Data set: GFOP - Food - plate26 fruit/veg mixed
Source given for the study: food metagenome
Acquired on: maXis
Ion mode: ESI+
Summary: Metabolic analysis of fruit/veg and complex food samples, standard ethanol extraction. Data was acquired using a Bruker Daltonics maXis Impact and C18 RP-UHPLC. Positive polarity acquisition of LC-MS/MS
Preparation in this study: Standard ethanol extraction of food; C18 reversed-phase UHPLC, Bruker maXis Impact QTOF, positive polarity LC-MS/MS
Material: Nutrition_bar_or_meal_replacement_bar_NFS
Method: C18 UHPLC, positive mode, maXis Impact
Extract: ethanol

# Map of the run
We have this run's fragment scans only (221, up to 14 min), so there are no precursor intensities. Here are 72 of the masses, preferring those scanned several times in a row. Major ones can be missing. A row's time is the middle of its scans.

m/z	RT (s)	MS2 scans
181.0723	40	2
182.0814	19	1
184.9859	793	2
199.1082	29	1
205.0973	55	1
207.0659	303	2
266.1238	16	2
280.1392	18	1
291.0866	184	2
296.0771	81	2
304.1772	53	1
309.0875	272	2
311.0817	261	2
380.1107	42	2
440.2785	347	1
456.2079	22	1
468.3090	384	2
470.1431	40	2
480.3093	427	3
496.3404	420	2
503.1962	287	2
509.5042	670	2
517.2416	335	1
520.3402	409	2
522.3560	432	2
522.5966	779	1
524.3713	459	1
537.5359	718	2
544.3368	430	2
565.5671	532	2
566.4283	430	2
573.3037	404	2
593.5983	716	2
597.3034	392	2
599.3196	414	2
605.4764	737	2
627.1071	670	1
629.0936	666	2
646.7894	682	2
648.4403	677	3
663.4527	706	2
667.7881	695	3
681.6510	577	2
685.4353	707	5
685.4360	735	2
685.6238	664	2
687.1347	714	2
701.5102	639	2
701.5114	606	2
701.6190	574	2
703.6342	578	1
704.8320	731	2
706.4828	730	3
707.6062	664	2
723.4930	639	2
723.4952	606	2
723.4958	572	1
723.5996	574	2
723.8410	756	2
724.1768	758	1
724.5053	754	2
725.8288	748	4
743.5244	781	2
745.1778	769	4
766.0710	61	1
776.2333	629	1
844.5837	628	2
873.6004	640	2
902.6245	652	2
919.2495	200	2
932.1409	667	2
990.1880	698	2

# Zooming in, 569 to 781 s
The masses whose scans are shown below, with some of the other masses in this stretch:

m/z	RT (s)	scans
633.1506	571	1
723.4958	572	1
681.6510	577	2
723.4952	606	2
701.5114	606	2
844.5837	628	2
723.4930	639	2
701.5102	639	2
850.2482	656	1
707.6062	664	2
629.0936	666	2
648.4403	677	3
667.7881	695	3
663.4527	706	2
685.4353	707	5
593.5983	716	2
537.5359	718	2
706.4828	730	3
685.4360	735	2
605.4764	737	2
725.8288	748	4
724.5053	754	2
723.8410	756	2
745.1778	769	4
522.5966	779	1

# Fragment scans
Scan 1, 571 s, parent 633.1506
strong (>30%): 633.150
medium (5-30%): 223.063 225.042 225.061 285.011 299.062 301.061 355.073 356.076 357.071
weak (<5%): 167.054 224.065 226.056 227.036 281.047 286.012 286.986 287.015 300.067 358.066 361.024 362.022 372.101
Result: Reads as siloxane background ion. (p = 0.95)

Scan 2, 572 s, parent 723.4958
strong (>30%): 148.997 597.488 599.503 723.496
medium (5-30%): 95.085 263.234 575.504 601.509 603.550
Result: Ion formula probably C39H73NaO8P+. (p = 0.64). Likely class: Glycerophospholipids.
Ranked candidates for C39H73O8P [M+Na]+:
- 14% 1-palmitoyl-2-linoleoyl-glycero-3-phosphoethanol, CCCCCC=CCC=CCCCCCCCC(=O)OC(COC(=O)CCCCCCCCCCCCCCC)COP(=O)(O)OCC
- 12% CCCCC=CCCCCCCCC(=O)OCC(COP(=O)(O)OCC)OC(=O)CCCCCCCCCC=CCCCCCCCC
- 10% CCCCCCCC=CCCCCCCCC(=O)OCC(COP(=O)(O)OCC)OC(=O)CCCCCCCC=CCCCCCCC
- 7% CCCCCC=CCCCCCCCC(=O)OCC(COP(=O)(O)OCC)OC(=O)CCCCCCCC=CCCCCCCCCC
- 6% CCCCCC=CCC=CCCCCCCCC(=O)OC(COC(=O)C(C)CCCCCCCCCCCCC)COP(=O)(O)OCC
- 51% other
Annotated peaks:
- m/z 723.496 precursor
- m/z 599.503 C37H68NaO4+
- m/z 263.234 C16H32NaO+
- m/z 148.997 C2H7NaO4P+
- m/z 95.085 C7H11+

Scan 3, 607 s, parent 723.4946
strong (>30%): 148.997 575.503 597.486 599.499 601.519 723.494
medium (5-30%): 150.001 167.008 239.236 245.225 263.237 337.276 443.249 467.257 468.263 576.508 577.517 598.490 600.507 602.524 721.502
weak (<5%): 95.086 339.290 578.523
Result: Tentatively CCCCCC=CCC=CCCCCCCCC(=O)OCC(COP(=O)(O)OCC)OC(=O)CCCCCCCCCCCCCCC or a related isomer (C39H73O8P, [M+Na]+). (p = 0.52). Likely class: Glycerophospholipids.
Annotated peaks:
- m/z 723.494 precursor
- m/z 601.519 C37H70NaO4+
- m/z 577.517 C35H70NaO4+
- m/z 339.290 C21H39O3+
- m/z 263.237 C18H31O+
- m/z 167.008 C2H9NaO5P+
- m/z 148.997 C2H7NaO4P+
- m/z 95.086 C7H11+

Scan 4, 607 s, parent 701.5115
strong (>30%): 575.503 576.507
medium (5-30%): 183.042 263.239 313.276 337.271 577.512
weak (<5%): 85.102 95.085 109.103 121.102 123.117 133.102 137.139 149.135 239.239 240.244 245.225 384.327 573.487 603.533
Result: Elutes with scan 3, and together they fit one molecule, C39H73O8P, as [M+Na]+ there and [M+H]+ here. Without that clue: Tentatively 1-palmitoyl-2-linoleoyl-glycero-3-phosphoethanol, CCCCCC=CCC=CCCCCCCCC(=O)OC(COC(=O)CCCCCCCCCCCCCCC)COP(=O)(O)OCC or a related isomer (C39H73O8P, [M+H]+). (p = 0.55). Likely class: Glycerophospholipids.
Annotated peaks:
- m/z 575.503 C37H67O4+
- m/z 263.239 C18H31O+
- m/z 183.042 C5H12O5P+

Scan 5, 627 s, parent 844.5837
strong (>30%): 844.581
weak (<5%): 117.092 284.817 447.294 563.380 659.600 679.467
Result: Tentatively the lipid PE 42:5 (C47H84NO8P, [M+Na]+). (p = 0.59).
Annotated peaks:
- m/z 844.581 precursor
- m/z 679.467 C37H69NaO7P+
- m/z 659.600 C43H79O4+
- m/z 117.092 C6H13O2+

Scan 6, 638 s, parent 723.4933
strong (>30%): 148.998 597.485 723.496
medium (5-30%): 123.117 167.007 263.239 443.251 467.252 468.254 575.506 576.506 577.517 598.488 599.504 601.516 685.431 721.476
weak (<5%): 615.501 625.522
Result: Tentatively CCCCCC=CCC=CCCCCCCCC(=O)OCC(COP(=O)(O)OCC)OC(=O)CCCCCCCCCCCCCCC or a related isomer (C39H73O8P, [M+Na]+). (p = 0.53). Likely class: Glycerophospholipids.
Annotated peaks:
- m/z 723.496 precursor
- m/z 615.501 C39H67O5+
- m/z 601.516 C37H70NaO4+
- m/z 599.504 C37H68NaO4+
- m/z 577.517 C35H70NaO4+
- m/z 575.506 C37H67O4+
- m/z 467.252 C23H41NaO6P+
- m/z 148.998 C2H7NaO4P+
- m/z 123.117 C9H15+

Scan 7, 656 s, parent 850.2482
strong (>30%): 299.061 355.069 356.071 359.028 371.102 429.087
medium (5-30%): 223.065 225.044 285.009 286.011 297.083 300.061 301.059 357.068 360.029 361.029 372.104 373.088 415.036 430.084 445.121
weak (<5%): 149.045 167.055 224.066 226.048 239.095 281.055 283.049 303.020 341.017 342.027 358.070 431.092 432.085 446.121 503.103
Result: Reads as siloxane background ion. (p = 0.95)

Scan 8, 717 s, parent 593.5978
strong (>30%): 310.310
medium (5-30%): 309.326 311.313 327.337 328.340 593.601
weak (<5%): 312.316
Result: Likely CCCCCCCCCCCCCCCCCC(=O)NCCNC(=O)CCCCCCCCCCCCCCCCC or a close isomer (C38H76N2O2, [M+H]+). (p = 0.75). Likely class: Fatty Acyls.
Annotated peaks:
- m/z 593.601 precursor
- m/z 327.337 C20H43N2O+
- m/z 310.310 C20H40NO+

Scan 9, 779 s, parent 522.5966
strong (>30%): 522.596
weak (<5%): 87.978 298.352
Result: Ion formula probably C36H76N+. This scan alone may not settle the call.

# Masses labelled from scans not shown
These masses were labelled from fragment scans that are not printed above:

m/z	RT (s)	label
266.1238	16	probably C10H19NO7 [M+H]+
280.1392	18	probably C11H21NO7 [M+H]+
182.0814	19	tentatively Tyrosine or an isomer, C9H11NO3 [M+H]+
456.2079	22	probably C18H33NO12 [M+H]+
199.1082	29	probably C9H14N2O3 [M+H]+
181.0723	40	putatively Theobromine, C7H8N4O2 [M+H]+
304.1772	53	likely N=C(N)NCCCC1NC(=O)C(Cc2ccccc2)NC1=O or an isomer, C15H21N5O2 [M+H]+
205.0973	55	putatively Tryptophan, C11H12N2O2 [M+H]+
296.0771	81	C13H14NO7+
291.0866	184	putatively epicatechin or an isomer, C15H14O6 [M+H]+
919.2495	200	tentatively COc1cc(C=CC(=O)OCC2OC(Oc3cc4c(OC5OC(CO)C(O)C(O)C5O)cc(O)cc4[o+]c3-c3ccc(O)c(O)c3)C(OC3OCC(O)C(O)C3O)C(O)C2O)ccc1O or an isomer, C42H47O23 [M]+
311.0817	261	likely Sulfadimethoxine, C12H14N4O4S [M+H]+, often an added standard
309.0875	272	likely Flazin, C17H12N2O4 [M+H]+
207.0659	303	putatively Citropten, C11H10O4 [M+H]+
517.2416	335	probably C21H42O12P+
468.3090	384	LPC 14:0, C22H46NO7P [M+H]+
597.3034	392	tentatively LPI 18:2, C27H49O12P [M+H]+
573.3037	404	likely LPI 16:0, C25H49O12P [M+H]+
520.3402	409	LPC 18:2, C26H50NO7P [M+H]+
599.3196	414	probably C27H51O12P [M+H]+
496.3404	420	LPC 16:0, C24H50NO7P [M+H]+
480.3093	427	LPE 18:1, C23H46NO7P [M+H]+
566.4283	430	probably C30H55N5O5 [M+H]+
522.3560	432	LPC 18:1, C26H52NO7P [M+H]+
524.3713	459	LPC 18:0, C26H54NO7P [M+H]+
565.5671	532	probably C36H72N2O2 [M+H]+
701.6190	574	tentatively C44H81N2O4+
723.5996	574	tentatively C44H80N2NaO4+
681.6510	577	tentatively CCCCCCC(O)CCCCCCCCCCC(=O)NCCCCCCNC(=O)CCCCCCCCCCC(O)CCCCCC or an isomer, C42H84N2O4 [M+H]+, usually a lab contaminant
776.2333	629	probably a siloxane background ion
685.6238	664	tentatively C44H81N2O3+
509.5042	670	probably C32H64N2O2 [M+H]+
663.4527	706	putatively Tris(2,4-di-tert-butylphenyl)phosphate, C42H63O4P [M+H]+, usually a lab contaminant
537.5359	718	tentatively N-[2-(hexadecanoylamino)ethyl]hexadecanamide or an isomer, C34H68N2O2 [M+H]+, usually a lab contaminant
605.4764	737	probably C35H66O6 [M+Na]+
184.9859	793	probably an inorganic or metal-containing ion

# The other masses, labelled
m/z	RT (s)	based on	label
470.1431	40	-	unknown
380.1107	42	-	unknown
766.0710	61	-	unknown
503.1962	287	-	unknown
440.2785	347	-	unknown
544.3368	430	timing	probably [M+Na]+ of the molecule that gives 522.3560 (LPC 18:1)
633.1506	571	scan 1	probably a siloxane background ion
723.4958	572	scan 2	tentatively C39H73NaO8P+
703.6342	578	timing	probably [M+Na]+ of the molecule that gives 681.6510 (C42H84N2O4), usually a lab contaminant
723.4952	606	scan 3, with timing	tentatively CCCCCC=CCC=CCCCCCCCC(=O)OCC(COP(=O)(O)OCC)OC(=O)CCCCCCCCCCCCCCC or an isomer, C39H73O8P [M+Na]+, though it may just be [M+Na]+ of the molecule that gives 701.5114 (C39H73O8P)
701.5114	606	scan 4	tentatively 1-palmitoyl-2-linoleoyl-glycero-3-phosphoethanol or an isomer, C39H73O8P [M+H]+
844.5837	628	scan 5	tentatively PE 42:5, C47H84NO8P [M+Na]+
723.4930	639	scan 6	tentatively CCCCCC=CCC=CCCCCCCCC(=O)OCC(COP(=O)(O)OCC)OC(=O)CCCCCCCCCCCCCCC or an isomer, C39H73O8P [M+Na]+
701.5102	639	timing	probably [M+H]+ of the molecule that gives 723.4930 (C39H73O8P)
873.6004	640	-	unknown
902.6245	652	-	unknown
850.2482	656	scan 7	probably a siloxane background ion
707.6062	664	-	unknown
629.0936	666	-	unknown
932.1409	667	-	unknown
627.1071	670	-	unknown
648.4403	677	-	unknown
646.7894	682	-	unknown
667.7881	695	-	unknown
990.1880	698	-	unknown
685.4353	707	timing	probably [M+Na]+ of the molecule that gives 663.4527 (putatively Tris(2,4-di-tert-butylphenyl)phosphate), usually a lab contaminant
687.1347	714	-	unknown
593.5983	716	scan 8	likely CCCCCCCCCCCCCCCCCC(=O)NCCNC(=O)CCCCCCCCCCCCCCCCC or an isomer, C38H76N2O2 [M+H]+, usually a lab contaminant
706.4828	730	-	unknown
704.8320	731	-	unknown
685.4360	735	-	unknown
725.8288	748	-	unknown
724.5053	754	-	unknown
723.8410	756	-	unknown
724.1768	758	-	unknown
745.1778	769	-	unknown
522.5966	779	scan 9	tentatively C36H76N+
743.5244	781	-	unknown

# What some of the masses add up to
- At 432 s, 2 masses probably come from one molecule, LPC 18:1 (C26H52NO7P): 522.3560 [M+H]+ and 544.3368 [M+Na]+.
- At 577 s, 2 masses probably come from one molecule, tentatively CCCCCCC(O)CCCCCCCCCCC(=O)NCCCCCCNC(=O)CCCCCCCCCCC(O)CCCCCC or an isomer (C42H84N2O4), usually a lab contaminant: 681.6510 [M+H]+ and 703.6342 [M+Na]+.
- At 639 s, 2 masses probably come from one molecule, tentatively CCCCCC=CCC=CCCCCCCCC(=O)OCC(COP(=O)(O)OCC)OC(=O)CCCCCCCCCCCCCCC or an isomer (C39H73O8P): 723.4930 [M+Na]+ and 701.5102 [M+H]+.
- At 706 s, 2 masses probably come from one molecule, putatively Tris(2,4-di-tert-butylphenyl)phosphate (C42H63O4P), usually a lab contaminant: 663.4527 [M+H]+ and 685.4353 [M+Na]+.